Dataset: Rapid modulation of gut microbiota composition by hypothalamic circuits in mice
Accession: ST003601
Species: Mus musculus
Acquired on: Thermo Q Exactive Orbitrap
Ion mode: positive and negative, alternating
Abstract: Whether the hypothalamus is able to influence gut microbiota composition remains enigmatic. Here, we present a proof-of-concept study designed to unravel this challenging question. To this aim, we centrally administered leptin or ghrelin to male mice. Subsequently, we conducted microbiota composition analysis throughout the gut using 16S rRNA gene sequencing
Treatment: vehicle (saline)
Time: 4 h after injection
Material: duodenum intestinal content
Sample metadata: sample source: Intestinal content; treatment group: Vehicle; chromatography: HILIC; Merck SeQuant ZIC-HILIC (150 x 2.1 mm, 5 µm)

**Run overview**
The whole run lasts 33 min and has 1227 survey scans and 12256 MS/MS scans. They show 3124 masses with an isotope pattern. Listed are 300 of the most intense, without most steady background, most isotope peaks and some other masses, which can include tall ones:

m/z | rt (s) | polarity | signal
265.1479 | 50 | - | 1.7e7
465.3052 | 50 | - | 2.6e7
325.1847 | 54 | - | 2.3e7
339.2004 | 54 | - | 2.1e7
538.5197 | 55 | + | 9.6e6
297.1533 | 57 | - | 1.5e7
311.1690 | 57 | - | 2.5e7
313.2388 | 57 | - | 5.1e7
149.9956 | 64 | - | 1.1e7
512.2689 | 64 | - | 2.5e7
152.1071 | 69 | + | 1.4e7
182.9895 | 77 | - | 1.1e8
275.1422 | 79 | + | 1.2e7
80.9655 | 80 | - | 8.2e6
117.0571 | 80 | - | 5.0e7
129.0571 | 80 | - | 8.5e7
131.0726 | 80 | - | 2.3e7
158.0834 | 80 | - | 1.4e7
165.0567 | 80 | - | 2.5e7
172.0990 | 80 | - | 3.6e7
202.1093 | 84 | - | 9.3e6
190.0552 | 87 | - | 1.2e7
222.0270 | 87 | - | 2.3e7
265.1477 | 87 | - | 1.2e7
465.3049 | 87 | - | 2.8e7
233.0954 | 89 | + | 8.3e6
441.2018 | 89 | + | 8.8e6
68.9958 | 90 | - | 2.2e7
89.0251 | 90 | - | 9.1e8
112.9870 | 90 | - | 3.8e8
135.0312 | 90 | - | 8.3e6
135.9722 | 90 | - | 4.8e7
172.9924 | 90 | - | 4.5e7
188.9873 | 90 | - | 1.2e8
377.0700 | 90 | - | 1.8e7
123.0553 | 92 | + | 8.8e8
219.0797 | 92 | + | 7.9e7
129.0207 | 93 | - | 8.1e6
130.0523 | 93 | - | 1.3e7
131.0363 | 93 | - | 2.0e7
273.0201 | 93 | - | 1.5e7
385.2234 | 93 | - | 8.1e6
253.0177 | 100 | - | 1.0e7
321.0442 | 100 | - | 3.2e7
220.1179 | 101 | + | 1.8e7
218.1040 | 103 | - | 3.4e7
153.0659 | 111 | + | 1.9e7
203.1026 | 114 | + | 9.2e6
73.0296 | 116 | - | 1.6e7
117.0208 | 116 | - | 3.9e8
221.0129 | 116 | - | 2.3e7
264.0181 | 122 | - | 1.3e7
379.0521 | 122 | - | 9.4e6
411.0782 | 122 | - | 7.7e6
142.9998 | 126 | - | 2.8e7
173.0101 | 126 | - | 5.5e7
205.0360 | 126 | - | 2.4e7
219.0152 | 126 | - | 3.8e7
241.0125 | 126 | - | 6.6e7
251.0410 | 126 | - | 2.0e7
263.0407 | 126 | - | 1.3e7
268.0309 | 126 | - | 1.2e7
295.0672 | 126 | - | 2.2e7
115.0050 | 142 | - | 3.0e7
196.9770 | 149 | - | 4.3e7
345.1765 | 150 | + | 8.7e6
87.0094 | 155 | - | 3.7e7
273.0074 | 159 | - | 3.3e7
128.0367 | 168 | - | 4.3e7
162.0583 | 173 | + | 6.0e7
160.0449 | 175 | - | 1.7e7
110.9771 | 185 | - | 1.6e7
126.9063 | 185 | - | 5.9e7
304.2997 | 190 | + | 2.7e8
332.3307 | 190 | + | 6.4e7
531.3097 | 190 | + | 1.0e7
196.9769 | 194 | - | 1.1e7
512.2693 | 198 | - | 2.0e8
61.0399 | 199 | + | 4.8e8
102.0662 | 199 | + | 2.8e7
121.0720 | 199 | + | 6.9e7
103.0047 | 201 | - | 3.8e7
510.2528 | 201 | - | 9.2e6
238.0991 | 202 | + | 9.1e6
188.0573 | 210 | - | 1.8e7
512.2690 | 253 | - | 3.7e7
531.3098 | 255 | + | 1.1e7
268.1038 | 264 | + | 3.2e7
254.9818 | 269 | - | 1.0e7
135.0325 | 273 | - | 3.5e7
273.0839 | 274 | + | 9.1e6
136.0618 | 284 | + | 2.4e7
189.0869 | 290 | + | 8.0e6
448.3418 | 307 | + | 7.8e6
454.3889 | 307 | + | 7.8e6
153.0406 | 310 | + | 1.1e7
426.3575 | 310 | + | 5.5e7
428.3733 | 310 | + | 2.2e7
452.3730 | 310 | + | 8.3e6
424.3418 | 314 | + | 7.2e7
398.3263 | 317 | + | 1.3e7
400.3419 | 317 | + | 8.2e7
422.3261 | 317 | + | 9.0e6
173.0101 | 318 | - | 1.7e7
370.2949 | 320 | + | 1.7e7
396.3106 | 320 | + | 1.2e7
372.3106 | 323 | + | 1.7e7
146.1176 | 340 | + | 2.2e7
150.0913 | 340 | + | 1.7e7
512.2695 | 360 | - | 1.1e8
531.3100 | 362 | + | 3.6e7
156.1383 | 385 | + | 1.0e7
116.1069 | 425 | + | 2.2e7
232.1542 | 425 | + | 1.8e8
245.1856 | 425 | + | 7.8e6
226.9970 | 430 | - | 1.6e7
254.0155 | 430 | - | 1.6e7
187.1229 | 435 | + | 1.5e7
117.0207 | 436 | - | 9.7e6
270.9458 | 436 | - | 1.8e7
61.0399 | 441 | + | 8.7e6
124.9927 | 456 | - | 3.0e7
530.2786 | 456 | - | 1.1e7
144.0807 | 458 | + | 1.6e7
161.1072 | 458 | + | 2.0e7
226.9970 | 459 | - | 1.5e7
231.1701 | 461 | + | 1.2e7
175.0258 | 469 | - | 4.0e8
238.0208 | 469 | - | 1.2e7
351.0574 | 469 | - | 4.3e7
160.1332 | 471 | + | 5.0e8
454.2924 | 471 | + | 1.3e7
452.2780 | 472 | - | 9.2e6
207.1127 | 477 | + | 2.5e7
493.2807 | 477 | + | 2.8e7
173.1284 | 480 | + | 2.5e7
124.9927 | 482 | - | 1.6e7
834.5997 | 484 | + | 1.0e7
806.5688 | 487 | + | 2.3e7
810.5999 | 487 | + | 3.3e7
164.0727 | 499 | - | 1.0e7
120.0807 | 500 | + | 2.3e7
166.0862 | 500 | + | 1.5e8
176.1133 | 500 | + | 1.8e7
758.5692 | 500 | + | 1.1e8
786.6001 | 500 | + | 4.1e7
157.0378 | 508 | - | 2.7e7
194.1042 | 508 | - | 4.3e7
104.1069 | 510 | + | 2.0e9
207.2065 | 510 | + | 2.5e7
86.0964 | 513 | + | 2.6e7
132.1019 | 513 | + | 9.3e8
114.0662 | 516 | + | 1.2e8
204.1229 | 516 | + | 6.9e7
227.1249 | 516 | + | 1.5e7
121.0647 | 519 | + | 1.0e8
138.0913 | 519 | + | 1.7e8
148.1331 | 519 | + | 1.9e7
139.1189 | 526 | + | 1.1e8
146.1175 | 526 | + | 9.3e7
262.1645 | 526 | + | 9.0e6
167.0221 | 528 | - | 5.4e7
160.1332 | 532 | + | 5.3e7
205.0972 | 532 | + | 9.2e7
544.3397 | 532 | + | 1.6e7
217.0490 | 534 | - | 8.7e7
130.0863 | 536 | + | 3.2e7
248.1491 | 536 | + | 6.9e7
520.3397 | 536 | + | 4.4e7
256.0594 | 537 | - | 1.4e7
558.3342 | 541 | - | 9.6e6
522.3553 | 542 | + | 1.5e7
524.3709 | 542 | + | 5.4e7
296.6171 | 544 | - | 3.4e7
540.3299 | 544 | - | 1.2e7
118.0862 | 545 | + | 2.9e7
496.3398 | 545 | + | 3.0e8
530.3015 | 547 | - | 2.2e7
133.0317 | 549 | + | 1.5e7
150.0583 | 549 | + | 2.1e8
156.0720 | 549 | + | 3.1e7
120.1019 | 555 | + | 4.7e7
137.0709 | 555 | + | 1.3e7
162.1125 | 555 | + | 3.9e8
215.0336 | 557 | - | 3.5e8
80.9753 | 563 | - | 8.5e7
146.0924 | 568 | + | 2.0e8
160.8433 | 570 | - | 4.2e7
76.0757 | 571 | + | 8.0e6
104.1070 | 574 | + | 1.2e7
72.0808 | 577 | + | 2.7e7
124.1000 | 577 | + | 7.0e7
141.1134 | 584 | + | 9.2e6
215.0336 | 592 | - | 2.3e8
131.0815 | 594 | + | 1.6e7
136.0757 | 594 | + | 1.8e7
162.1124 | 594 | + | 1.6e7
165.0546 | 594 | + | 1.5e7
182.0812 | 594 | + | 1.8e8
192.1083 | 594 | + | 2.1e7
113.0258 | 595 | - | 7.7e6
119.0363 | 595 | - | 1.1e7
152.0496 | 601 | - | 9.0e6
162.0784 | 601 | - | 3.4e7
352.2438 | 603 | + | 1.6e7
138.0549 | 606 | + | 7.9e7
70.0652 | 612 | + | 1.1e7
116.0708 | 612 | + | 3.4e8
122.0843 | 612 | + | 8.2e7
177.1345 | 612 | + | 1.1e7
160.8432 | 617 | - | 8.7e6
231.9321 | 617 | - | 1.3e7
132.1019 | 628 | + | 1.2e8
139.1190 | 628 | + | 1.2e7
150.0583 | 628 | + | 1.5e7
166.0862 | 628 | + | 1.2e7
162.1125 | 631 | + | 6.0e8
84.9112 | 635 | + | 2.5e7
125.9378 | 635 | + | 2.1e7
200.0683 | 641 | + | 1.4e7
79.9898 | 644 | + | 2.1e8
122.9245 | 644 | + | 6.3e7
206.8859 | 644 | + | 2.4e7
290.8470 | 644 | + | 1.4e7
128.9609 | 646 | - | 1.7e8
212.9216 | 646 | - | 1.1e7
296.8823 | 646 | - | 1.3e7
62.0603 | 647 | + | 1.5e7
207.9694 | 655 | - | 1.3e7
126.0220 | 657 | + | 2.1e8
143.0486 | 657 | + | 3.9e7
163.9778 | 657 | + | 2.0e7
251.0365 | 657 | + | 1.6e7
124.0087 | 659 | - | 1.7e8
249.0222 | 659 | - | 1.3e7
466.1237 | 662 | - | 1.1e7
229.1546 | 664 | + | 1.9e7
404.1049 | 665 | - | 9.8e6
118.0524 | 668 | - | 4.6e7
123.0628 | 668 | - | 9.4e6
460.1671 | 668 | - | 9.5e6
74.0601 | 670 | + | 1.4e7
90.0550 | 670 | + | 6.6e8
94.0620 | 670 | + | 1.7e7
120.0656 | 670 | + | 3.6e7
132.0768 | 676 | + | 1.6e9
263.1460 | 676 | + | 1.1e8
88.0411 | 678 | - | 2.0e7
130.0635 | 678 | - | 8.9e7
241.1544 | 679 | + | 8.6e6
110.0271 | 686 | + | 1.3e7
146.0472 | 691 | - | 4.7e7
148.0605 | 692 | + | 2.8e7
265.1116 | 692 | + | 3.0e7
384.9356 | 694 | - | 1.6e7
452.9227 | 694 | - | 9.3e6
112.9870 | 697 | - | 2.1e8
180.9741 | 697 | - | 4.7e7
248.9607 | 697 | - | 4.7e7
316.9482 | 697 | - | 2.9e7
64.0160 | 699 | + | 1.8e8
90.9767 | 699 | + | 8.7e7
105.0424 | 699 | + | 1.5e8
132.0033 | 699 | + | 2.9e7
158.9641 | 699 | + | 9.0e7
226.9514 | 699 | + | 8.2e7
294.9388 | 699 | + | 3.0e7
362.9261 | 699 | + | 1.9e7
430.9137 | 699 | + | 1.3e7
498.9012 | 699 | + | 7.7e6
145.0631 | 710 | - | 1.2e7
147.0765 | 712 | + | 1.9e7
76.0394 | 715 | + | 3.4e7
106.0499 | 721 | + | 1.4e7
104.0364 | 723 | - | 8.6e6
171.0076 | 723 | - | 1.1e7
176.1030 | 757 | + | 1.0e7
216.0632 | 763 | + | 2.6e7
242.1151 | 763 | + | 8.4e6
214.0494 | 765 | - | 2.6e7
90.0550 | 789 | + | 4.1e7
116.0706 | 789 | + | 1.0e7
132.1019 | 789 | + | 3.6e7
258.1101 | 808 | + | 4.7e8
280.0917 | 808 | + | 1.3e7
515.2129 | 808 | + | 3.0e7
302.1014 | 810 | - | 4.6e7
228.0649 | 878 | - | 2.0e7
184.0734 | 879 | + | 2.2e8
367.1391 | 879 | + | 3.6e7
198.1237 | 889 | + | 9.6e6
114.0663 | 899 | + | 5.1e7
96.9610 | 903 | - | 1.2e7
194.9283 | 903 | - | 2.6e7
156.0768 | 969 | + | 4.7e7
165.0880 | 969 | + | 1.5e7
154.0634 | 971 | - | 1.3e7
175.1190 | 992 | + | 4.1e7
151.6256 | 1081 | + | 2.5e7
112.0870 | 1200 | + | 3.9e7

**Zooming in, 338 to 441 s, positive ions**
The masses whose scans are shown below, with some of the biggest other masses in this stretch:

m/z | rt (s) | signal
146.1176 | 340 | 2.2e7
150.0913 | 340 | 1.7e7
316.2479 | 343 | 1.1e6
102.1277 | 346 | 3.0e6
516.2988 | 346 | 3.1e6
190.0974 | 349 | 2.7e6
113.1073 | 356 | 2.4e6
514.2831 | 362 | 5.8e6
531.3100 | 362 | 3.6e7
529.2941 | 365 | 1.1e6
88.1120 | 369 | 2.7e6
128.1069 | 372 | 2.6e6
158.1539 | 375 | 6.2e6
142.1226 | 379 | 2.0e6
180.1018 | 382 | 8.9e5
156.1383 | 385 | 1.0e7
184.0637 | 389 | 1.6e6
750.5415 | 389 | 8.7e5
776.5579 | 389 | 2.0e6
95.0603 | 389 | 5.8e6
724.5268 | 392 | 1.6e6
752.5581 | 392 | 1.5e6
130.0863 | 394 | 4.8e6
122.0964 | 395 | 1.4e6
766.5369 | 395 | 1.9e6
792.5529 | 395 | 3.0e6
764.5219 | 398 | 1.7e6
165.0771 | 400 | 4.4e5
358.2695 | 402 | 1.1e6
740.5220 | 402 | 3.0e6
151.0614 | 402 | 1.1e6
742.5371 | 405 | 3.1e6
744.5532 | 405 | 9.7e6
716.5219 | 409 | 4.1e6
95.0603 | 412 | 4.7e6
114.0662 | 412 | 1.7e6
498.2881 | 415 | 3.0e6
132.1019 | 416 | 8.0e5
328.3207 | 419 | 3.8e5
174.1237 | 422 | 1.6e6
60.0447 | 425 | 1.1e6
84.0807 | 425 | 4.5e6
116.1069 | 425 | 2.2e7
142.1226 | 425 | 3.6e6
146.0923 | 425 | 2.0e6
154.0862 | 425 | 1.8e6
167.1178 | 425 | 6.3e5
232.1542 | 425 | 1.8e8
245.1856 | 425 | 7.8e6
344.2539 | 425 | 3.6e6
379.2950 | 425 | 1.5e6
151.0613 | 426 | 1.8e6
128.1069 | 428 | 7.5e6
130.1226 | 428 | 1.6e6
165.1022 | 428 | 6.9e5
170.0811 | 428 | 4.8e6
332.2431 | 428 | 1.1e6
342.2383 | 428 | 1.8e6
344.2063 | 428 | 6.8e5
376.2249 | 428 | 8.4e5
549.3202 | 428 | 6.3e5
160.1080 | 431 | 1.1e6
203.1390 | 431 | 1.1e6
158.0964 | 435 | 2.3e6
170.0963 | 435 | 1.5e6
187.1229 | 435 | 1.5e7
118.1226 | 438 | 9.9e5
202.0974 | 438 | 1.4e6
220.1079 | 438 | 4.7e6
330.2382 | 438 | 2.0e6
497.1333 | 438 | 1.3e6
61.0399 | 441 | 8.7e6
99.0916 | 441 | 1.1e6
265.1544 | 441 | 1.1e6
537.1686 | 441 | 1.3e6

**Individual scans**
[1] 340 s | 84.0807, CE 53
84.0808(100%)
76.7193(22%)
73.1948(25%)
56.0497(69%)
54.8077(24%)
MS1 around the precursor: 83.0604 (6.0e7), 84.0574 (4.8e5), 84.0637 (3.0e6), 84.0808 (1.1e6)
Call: Composition C5H10N+; not identified further. This scan alone may not settle the call. The spectrum may be mixed.

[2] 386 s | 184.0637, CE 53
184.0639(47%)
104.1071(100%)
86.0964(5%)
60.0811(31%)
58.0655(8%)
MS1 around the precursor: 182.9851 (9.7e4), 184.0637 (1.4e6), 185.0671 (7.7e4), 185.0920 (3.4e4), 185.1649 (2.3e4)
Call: Composition C5H14NO4S+; not identified further. Class: Organic sulfuric acids and derivatives.
Peak assignments:
  58.0655 C3H8N+
  60.0811 C3H10N+
  86.0964 C5H12N+ (loss of H2O4S)
  104.1071 C5H14NO+ (loss of SO3)
  184.0639 C5H14NO4S+ (precursor)

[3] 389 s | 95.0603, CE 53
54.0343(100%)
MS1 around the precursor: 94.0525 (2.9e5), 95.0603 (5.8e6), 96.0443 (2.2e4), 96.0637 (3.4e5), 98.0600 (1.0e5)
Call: Composition C5H7N2+; not identified further. Possibly formed in the source.
Peak assignments:
  54.0343 C3H4N+ (loss of C2H3N)

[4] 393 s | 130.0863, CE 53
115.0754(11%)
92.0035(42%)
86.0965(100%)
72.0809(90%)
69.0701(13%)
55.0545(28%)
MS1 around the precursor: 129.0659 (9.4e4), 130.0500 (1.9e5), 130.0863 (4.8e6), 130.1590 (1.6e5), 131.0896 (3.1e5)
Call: Composition C6H12NO2+; not identified further.
Peak assignments:
  55.0545 C4H7+ (loss of C2H5NO2)
  69.0701 C5H9+ (loss of CH3NO2)
  72.0809 C4H10N+ (loss of C2H2O2)
  86.0965 C5H12N+ (loss of CO2)

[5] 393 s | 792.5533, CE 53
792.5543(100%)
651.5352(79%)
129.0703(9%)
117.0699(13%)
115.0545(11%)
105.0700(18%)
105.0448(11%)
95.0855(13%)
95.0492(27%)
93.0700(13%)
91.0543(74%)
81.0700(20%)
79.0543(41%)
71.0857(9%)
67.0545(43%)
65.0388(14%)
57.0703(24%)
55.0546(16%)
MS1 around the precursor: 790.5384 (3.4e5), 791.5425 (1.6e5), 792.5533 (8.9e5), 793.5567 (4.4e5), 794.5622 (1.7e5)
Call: Lipid: PE 40:6 (C45H78NO8P, [M+H]+).
Peak assignments:
  55.0546 C4H7+
  57.0703 C4H9+
  65.0388 C5H5+
  67.0545 C5H7+
  71.0857 C5H11+
  79.0543 C6H7+
  81.0700 C6H9+
  91.0543 C7H7+
  93.0700 C7H9+
  95.0492 C6H7O+
  95.0855 C7H11+
  105.0700 C8H9+
  115.0545 C9H7+
  117.0699 C9H9+
  129.0703 C10H9+
  651.5352 C43H71O4+
  792.5543 C45H79NO8P+ (precursor)

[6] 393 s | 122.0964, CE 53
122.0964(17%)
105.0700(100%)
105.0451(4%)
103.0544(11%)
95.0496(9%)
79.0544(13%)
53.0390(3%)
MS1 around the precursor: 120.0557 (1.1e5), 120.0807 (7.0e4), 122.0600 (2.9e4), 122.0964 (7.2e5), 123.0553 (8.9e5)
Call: The ion is best explained as C8H12N+.
Peak assignments:
  79.0544 C6H7+ (loss of C2H5N)
  105.0700 C8H9+ (loss of NH3)
  122.0964 C8H12N+ (precursor)

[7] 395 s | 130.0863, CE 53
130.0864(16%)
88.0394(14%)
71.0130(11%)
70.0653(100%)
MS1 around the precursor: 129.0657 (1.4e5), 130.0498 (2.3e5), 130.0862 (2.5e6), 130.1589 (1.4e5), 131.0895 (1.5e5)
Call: Ion C6H12NO2+, likely [M+H]+ of C6H11NO2; structure open.
Possible structures for C6H11NO2 [M+H]+ (probability):
  3-iminohexanoic acid, CCCC(=N)CC(=O)O: 0.05
  O=C(O)CC1CCCN1: 0.05
  none of these: 0.90
Peak assignments:
  70.0653 C4H8N+ (loss of C2H4O2)
  71.0130 C3H3O2+ (loss of C3H9N)
  88.0394 C3H6NO2+ (loss of C3H6)
  130.0864 C6H12NO2+ (precursor)

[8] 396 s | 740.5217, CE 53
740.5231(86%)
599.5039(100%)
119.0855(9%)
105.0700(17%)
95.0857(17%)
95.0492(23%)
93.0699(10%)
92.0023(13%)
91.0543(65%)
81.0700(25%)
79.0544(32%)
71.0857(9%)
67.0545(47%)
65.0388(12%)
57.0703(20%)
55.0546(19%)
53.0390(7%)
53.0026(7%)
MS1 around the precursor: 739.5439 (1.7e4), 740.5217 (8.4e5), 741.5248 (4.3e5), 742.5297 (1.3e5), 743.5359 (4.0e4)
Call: phosphatidylethanolamine; PE 36:4; C41H74NO8P; [M+H]+.
Peak assignments:
  53.0026 C3HO+
  53.0390 C4H5+
  55.0546 C4H7+
  57.0703 C4H9+
  65.0388 C5H5+
  67.0545 C5H7+
  71.0857 C5H11+
  79.0544 C6H7+
  81.0700 C6H9+
  91.0543 C7H7+
  93.0699 C7H9+
  95.0492 C6H7O+
  95.0857 C7H11+
  105.0700 C8H9+
  119.0855 C9H11+
  599.5039 C39H67O4+
  740.5231 C41H75NO8P+ (precursor)

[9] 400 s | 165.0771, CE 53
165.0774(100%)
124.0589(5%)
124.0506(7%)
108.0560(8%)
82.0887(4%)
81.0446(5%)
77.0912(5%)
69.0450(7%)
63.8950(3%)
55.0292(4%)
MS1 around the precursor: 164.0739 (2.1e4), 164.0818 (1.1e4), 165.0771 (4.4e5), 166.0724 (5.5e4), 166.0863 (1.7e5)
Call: Composition C7H9N4O+; not identified further.
Peak assignments:
  55.0292 C2H3N2+
  69.0450 C3H5N2+ (loss of C4H4N2O)
  81.0446 C4H5N2+ (loss of C3H4N2O)
  108.0560 C5H6N3+ (loss of C2H3NO)
  124.0506 C5H6N3O+ (loss of C2H3N)
  165.0774 C7H9N4O+ (precursor)

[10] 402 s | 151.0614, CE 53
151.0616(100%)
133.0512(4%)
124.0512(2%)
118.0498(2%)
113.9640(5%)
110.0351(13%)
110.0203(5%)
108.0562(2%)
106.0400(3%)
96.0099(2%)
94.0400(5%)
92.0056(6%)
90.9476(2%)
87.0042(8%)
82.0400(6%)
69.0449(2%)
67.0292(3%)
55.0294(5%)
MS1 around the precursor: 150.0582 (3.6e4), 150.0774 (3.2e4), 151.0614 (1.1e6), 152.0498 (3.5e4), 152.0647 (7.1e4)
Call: Composition C6H7N4O+; not identified further. Class: Imidazopyrimidines.
Peak assignments:
  55.0294 C2H3N2+ (loss of C4H4N2O)
  67.0292 C3H3N2+ (loss of C3H4N2O)
  69.0449 C3H5N2+ (loss of C3H2N2O)
  82.0400 C3H4N3+ (loss of C3H3NO)
  94.0400 C4H4N3+ (loss of C2H3NO)
  106.0400 C5H4N3+ (loss of CH3NO)
  108.0562 C5H6N3+ (loss of HNCO)
  110.0351 C4H4N3O+ (loss of C2H3N)
  124.0512 C5H6N3O+ (loss of HCN)
  133.0512 C6H5N4+ (loss of H2O)
  151.0616 C6H7N4O+ (precursor)

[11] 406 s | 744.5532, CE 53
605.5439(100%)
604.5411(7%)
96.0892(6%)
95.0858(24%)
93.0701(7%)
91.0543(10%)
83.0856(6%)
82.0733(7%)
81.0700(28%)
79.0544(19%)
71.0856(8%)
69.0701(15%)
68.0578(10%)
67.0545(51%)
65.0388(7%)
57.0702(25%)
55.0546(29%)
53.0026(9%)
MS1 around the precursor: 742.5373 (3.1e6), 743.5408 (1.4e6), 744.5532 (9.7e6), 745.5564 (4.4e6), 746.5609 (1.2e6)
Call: Composition C41H79NO8P+; not identified further. Class: Glycerophospholipids.
Peak assignments:
  53.0026 C3HO+
  55.0546 C4H7+
  57.0702 C4H9+
  65.0388 C5H5+
  67.0545 C5H7+
  69.0701 C5H9+
  71.0856 C5H11+
  79.0544 C6H7+
  81.0700 C6H9+
  83.0856 C6H11+
  91.0543 C7H7+
  93.0701 C7H9+
  95.0858 C7H11+

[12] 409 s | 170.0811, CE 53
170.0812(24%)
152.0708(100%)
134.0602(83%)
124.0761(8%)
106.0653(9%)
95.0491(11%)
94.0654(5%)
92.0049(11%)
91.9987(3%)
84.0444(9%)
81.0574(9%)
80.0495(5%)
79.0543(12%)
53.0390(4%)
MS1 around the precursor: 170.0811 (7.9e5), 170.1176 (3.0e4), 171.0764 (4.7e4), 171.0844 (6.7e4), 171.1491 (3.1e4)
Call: Level 3: C8H11NO3 | [M+H]+ | pyridoxine or isomer | Cc1ncc(CO)c(CO)c1O.
Peak assignments:
  53.0390 C4H5+
  79.0543 C6H7+ (loss of C2H5NO3)
  80.0495 C5H6N+ (loss of C3H6O3)
  94.0654 C6H8N+ (loss of C2H4O3)
  95.0491 C6H7O+ (loss of C2H5NO2)
  106.0653 C7H8N+ (loss of CH2O2 + H2O)
  124.0761 C7H10NO+ (loss of CH2O2)
  134.0602 C8H8NO+ (loss of 2 H2O)
  152.0708 C8H10NO2+ (loss of H2O)
  170.0812 C8H12NO3+ (precursor)

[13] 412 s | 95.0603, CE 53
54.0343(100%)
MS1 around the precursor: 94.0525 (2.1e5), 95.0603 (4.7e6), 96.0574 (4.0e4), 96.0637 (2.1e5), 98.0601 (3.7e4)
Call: Composition C5H7N2+; not identified further. Possibly formed in the source.
Peak assignments:
  54.0343 C3H4N+ (loss of C2H3N)

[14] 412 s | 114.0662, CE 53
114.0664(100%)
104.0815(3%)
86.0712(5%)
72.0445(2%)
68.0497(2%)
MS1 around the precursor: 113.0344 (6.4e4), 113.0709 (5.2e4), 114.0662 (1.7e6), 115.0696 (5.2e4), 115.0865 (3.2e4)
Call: Composition C4H8N3O+; not identified further.
Possible structures (probability):
  Creatinine, Cn1cc(O)nc1N as [M+H]+: 0.14
  Creatine, CN(CC(=O)O)C(=N)N as [M+H-H2O]+: 0.12
  none of these: 0.74
Peak assignments:
  72.0445 C3H6NO+ (loss of CH2N2)
  86.0712 C3H8N3+ (loss of CO)
  114.0664 C4H8N3O+ (precursor)

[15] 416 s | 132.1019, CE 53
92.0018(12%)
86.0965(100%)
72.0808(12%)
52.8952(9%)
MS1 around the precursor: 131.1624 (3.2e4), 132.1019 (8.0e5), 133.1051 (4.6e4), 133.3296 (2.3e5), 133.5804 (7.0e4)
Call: Ion C6H14NO2+, likely [M+H]+ of C6H13NO2; structure open. Class: Carboxylic acids and derivatives.
Possible structures for C6H13NO2 [M+H]+ (probability):
  Isoleucine, CCC(C)C(N)C(=O)O: 0.27
  Leucine, CC(C)CC(N)C(=O)O: 0.06
  Norleucine, CCCCC(N)C(=O)O: 0.03
  none of these: 0.64
Peak assignments:
  72.0808 C4H10N+ (loss of C2H4O2)
  86.0965 C5H12N+ (loss of CH2O2)

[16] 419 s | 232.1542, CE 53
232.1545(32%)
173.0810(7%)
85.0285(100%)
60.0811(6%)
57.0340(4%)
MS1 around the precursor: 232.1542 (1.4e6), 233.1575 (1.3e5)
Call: [M]+ of CAR 4:0, C11H22NO4; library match, given at the level the spectrum supports. Compound class: acylcarnitine.
Peak assignments:
  57.0340 C3H5O+
  60.0811 C3H10N+
  85.0285 C4H5O2+
  173.0810 C8H13O4+ (loss of C3H9N)
  232.1545 C11H22NO4+ (precursor)

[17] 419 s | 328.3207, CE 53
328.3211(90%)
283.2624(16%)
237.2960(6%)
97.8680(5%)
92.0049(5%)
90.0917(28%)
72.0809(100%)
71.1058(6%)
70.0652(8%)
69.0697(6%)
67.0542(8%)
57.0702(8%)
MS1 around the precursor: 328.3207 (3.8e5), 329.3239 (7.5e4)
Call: Ion C20H42NO2+, likely [M+H]+ of C20H41NO2; structure open.
Possible structures for C20H41NO2 [M+H]+ (probability):
  2-(dimethylamino)ethyl hexadecanoate, CCCCCCCCCCCCCCCC(=O)OCCN(C)C: 0.16
  1-(dimethylamino)ethyl hexadecanoate, CCCCCCCCCCCCCCCC(=O)OC(C)N(C)C: 0.09
  none of these: 0.75
Peak assignments:
  57.0702 C4H9+
  67.0542 C5H7+
  69.0697 C5H9+
  70.0652 C4H8N+
  72.0809 C4H10N+
  90.0917 C4H12NO+
  328.3211 C20H42NO2+ (precursor)

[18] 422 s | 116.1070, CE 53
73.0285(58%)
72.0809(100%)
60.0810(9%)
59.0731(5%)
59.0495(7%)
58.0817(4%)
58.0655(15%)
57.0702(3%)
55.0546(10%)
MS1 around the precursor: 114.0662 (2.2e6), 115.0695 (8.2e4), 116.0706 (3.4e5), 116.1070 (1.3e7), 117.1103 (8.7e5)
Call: Composition C6H14NO+; not identified further.
Peak assignments:
  55.0546 C4H7+ (loss of C2H7NO)
  58.0655 C3H8N+ (loss of C3H6O)
  59.0495 C3H7O+ (loss of C3H7N)
  60.0810 C3H10N+ (loss of C3H4O)
  72.0809 C4H10N+ (loss of C2H4O)

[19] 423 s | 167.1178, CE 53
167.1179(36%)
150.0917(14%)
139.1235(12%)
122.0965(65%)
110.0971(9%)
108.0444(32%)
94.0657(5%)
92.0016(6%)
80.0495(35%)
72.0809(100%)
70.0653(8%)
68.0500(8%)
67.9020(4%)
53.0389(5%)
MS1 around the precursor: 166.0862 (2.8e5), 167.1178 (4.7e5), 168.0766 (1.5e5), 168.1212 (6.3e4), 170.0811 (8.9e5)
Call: Ion C9H15N2O+, likely [M+H]+ of C9H14N2O; structure open.
Peak assignments:
  53.0389 C4H5+
  68.0500 C4H6N+ (loss of C5H9NO)
  70.0653 C4H8N+ (loss of C5H7NO)
  72.0809 C4H10N+ (loss of C5H5NO)
  80.0495 C5H6N+ (loss of C4H9NO)
  94.0657 C6H8N+ (loss of C3H7NO)
  108.0444 C6H6NO+ (loss of C3H9N)
  110.0971 C7H12N+ (loss of C2H3NO)
  122.0965 C8H12N+ (loss of CH3NO)
  139.1235 C8H15N2+ (loss of CO)
  150.0917 C9H12NO+ (loss of NH3)
  167.1179 C9H15N2O+ (precursor)

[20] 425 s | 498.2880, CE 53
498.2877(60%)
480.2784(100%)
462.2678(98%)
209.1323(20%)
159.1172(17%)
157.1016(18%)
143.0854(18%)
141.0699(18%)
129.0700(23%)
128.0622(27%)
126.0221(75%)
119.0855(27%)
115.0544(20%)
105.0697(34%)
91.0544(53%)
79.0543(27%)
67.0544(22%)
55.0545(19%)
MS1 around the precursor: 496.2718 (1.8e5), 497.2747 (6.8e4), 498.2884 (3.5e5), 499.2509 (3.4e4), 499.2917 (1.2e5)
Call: Composition C26H44NO6S+; not identified further. Class: Steroids and steroid derivatives.
Peak assignments:
  55.0545 C4H7+
  67.0544 C5H7+
  79.0543 C6H7+
  91.0544 C7H7+
  105.0697 C8H9+
  115.0544 C9H7+
  119.0855 C9H11+
  126.0221 C2H8NO3S+
  128.0622 C10H8+•
  129.0700 C10H9+
  141.0699 C11H9+
  143.0854 C11H11+
  157.1016 C12H13+
  159.1172 C12H15+
  209.1323 C16H17+
  462.2678 C26H40NO4S+ (loss of 2 H2O)
  480.2784 C26H42NO5S+ (loss of H2O)
  498.2877 C26H44NO6S+ (precursor)

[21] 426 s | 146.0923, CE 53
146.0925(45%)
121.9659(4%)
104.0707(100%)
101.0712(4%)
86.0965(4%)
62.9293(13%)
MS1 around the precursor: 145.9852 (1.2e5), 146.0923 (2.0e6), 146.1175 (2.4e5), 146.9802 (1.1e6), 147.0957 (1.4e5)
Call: Ion C5H12N3O2+, likely [M+H]+ of C5H11N3O2; structure open.
Possible structures for C5H11N3O2 [M+H]+ (probability):
  Creatine methyl ester, COC(=O)CN(C)C(=N)N: 0.12
  none of these: 0.88
Peak assignments:
  104.0707 C4H10NO2+ (loss of CH2N2)
  146.0925 C5H12N3O2+ (precursor)

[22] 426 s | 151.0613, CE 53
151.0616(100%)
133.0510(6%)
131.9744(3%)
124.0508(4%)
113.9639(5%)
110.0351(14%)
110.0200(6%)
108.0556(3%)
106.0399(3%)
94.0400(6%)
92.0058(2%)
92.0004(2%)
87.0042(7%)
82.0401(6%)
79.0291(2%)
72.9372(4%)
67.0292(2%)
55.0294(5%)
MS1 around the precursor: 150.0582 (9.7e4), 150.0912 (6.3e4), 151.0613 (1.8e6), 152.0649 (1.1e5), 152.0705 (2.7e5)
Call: Composition C6H7N4O+; not identified further. Class: Imidazopyrimidines.
Peak assignments:
  55.0294 C2H3N2+ (loss of C4H4N2O)
  67.0292 C3H3N2+ (loss of C3H4N2O)
  79.0291 C4H3N2+ (loss of C2H4N2O)
  82.0401 C3H4N3+ (loss of C3H3NO)
  92.0004 C4N2O+•
  94.0400 C4H4N3+ (loss of C2H3NO)
  106.0399 C5H4N3+ (loss of CH3NO)
  108.0556 C5H6N3+ (loss of HNCO)
  110.0351 C4H4N3O+ (loss of C2H3N)
  124.0508 C5H6N3O+ (loss of HCN)
  133.0510 C6H5N4+ (loss of H2O)
  151.0616 C6H7N4O+ (precursor)

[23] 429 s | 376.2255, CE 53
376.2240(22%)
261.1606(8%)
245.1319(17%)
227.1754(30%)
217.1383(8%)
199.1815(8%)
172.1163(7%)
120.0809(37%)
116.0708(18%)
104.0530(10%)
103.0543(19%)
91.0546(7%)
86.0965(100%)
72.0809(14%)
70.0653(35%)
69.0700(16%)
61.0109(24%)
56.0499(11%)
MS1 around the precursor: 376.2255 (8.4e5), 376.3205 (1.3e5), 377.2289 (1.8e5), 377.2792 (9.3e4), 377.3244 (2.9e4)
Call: Ion C17H34N3O4S+, likely [M+H]+ of C17H33N3O4S; structure open.
Peak assignments:
  56.0499 C3H6N+
  61.0109 C2H5S+
  69.0700 C5H9+
  70.0653 C4H8N+
  72.0809 C4H10N+
  86.0965 C5H12N+
  91.0546 C7H7+
  103.0543 C8H7+
  104.0530 C4H10NS+
  116.0708 C5H10NO2+
  120.0809 C8H10N+
  172.1163 C9H18NS+
  199.1815 C11H23N2O+
  227.1754 C12H23N2O2+
  245.1319 C11H21N2O2S+
  261.1606 C15H21N2O2+
  376.2240 C17H34N3O4S+ (precursor)

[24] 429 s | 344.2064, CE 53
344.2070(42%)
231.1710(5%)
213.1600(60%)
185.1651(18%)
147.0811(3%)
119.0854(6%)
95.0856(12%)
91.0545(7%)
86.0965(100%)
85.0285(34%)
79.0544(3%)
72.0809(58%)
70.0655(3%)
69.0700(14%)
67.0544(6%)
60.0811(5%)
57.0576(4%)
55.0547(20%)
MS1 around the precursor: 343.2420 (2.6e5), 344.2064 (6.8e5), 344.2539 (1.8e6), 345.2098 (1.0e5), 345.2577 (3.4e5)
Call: A weak lead: CAR 10:2;O2, C17H29NO6, [M+H]+. The spectrum may be mixed.
Peak assignments:
  55.0547 C4H7+
  60.0811 C3H10N+
  67.0544 C5H7+
  69.0700 C5H9+
  72.0809 C4H10N+
  85.0285 C4H5O2+
  86.0965 C5H12N+
  91.0545 C7H7+
  95.0856 C7H11+
  119.0854 C9H11+
  344.2070 C17H30NO6+ (precursor)

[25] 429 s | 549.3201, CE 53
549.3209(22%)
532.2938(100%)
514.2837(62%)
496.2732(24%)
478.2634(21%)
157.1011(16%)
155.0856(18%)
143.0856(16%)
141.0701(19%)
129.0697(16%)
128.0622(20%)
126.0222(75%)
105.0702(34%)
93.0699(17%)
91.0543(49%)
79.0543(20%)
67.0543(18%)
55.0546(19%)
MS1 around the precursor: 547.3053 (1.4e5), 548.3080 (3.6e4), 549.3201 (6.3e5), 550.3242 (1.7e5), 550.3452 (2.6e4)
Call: Best ion formula, uncertain: C26H49N2O8S+. This ion alone may not settle the call.
Peak assignments:
  55.0546 C4H7+
  67.0543 C5H7+
  79.0543 C6H7+
  91.0543 C7H7+
  93.0699 C7H9+
  105.0702 C8H9+
  126.0222 C2H8NO3S+
  128.0622 C10H8+•
  129.0697 C10H9+
  141.0701 C11H9+
  143.0856 C11H11+
  155.0856 C12H11+
  157.1011 C12H13+
  478.2634 C26H40NO5S+
  496.2732 C26H42NO6S+ (loss of 2 H2O + NH3)
  514.2837 C26H44NO7S+ (loss of H2O + NH3)
  532.2938 C26H46NO8S+ (loss of NH3)
  549.3209 C26H49N2O8S+ (precursor)

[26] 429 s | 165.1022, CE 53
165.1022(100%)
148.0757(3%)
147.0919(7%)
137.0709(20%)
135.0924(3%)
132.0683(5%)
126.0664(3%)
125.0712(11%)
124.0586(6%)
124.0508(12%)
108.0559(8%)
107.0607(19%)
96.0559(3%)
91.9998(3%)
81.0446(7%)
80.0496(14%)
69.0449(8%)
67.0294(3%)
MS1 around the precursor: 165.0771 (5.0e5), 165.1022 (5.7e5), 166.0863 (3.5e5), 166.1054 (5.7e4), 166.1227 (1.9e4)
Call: Composition C9H13N2O+; not identified further.
Peak assignments:
  67.0294 C3H3N2+ (loss of C6H10O)
  69.0449 C3H5N2+ (loss of C6H8O)
  80.0496 C5H6N+ (loss of C4H7NO)
  81.0446 C4H5N2+ (loss of C5H8O)
  107.0607 C6H7N2+ (loss of C3H6O)
  125.0712 C6H9N2O+ (loss of C3H4)
  132.0683 C8H8N2+•
  135.0924 C8H11N2+ (loss of CH2O)
  137.0709 C7H9N2O+ (loss of C2H4)
  147.0919 C9H11N2+ (loss of H2O)
  148.0757 C9H10NO+ (loss of NH3)
  165.1022 C9H13N2O+ (precursor)

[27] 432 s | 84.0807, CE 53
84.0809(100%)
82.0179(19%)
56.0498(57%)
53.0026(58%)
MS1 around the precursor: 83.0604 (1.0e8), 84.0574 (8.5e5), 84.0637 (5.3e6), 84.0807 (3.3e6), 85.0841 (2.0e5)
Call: Ion C5H10N+, likely [M+H]+ of C5H9N; structure open. The spectrum may be mixed.

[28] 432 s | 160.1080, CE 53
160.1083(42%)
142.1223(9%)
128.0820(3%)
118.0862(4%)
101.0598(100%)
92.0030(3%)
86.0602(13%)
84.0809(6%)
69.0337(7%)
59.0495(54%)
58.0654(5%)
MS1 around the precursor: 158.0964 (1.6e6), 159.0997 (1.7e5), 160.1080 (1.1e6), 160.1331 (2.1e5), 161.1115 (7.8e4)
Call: Ion C6H14N3O2+, likely [M+H]+ of C6H13N3O2; structure open.
Possible structures for C6H13N3O2 [M+H]+ (probability):
  Guanidinobutyric acid methyl ester, COC(=O)CCCNC(=N)N: 0.49
  none of these: 0.51
Peak assignments:
  58.0654 C3H8N+
  59.0495 C3H7O+
  69.0337 C4H5O+ (loss of C2H9N3O)
  84.0809 C5H10N+ (loss of CH4N2O2)
  86.0602 C4H8NO+ (loss of C2H6N2O)
  101.0598 C5H9O2+ (loss of CH5N3)
  118.0862 C5H12NO2+ (loss of CH2N2)
  160.1083 C6H14N3O2+ (precursor)

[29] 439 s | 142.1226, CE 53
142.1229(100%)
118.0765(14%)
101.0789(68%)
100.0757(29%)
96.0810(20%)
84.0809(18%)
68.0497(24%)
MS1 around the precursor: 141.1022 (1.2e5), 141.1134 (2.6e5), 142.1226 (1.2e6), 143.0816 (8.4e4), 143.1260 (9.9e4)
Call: Composition C8H16NO+; not identified further.
Peak assignments:
  68.0497 C4H6N+ (loss of C4H10O)
  84.0809 C5H10N+ (loss of C3H6O)
  96.0810 C6H10N+ (loss of C2H6O)
  100.0757 C5H10NO+ (loss of C3H6)
  142.1229 C8H16NO+ (precursor)

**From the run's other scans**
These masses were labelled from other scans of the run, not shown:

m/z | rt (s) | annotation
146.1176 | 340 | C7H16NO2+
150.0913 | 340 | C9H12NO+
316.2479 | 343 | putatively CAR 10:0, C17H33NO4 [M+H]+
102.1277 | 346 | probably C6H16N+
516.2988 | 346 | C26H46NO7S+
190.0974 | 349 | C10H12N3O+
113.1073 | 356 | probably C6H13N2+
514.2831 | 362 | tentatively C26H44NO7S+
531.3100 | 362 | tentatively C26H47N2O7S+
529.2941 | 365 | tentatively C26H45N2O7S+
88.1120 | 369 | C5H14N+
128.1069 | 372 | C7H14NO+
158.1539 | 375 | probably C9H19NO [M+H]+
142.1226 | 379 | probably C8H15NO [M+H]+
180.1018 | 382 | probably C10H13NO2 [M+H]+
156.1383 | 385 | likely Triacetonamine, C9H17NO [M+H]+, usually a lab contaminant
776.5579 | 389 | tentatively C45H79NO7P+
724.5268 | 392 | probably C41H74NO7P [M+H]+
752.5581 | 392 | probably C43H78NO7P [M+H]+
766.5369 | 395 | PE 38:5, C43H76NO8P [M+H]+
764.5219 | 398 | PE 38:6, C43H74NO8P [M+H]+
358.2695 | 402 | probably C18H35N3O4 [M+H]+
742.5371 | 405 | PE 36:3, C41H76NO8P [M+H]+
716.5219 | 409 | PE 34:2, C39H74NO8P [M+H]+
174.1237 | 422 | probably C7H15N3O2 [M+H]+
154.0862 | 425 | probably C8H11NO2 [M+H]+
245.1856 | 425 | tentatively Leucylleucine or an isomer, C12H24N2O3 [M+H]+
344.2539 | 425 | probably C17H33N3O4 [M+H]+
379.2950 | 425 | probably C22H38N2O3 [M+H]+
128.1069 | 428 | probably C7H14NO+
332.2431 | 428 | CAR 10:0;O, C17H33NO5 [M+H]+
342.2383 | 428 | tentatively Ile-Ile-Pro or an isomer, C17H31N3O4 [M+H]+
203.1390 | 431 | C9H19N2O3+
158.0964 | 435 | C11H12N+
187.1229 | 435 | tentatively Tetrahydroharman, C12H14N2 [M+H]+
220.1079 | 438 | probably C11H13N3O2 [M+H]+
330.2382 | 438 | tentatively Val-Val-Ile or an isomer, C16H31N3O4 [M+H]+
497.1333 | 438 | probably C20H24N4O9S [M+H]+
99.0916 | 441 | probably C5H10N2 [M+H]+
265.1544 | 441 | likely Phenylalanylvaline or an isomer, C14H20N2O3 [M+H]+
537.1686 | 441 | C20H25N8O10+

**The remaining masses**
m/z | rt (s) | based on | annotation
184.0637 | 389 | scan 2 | C5H14NO4S+
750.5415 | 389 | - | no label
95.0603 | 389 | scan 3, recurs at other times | C5H7N2+ (perhaps background, or a peak's tail)
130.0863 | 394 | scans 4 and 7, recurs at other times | probably C6H11NO2 [M+H]+ (perhaps background, or a peak's tail)
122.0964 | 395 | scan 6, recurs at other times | C8H12N+ (perhaps background, or a peak's tail)
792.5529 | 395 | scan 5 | PE 40:6, C45H78NO8P [M+H]+
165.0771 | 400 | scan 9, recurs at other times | C7H9N4O+ (perhaps background, or a peak's tail)
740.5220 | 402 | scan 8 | PE 36:4, C41H74NO8P [M+H]+
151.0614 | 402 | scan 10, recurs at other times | C6H7N4O+ (perhaps background, or a peak's tail)
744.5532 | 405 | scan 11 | C41H79NO8P+
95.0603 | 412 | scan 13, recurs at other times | C5H7N2+ (perhaps background, or a peak's tail)
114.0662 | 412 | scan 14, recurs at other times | C4H8N3O+ (perhaps background, or a peak's tail)
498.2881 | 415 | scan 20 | C26H44NO6S+
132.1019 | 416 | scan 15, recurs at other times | probably C6H13NO2 [M+H]+ (perhaps background, or a peak's tail)
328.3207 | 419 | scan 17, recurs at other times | probably C20H41NO2 [M+H]+ (perhaps background, or a peak's tail)
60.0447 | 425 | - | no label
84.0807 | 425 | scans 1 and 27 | probably C5H9N [M+H]+ (the spectrum may be mixed)
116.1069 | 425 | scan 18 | C6H14NO+
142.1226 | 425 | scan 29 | C8H16NO+
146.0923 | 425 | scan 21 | probably C5H11N3O2 [M+H]+
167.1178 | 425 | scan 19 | probably C9H14N2O [M+H]+
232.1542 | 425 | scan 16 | putatively CAR 4:0, C11H22NO4 [M]+
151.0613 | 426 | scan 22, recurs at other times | C6H7N4O+ (perhaps background, or a peak's tail)
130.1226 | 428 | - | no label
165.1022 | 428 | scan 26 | C9H13N2O+
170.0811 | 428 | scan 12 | tentatively pyridoxine or an isomer, C8H11NO3 [M+H]+
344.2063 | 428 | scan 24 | tentatively CAR 10:2;O2, C17H29NO6 [M+H]+ (the spectrum may be mixed)
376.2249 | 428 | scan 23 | probably C17H33N3O4S [M+H]+
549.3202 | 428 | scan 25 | tentatively C26H49N2O8S+
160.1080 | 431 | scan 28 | probably C6H13N3O2 [M+H]+
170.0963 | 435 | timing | probably [M+H-NH3]+ of the molecule that gives 187.1229 (tentatively Tetrahydroharman)
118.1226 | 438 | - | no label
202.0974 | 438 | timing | probably [M+H-H2O]+ of the molecule that gives 220.1079 (C11H13N3O2)
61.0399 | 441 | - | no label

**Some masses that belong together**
- At 435 s, 2 masses probably come from one molecule, tentatively Tetrahydroharman (C12H14N2): 187.1229 [M+H]+ and 170.0963 [M+H-NH3]+.
- At 438 s, 2 masses probably come from one molecule, C11H13N3O2: 220.1079 [M+H]+ and 202.0974 [M+H-H2O]+.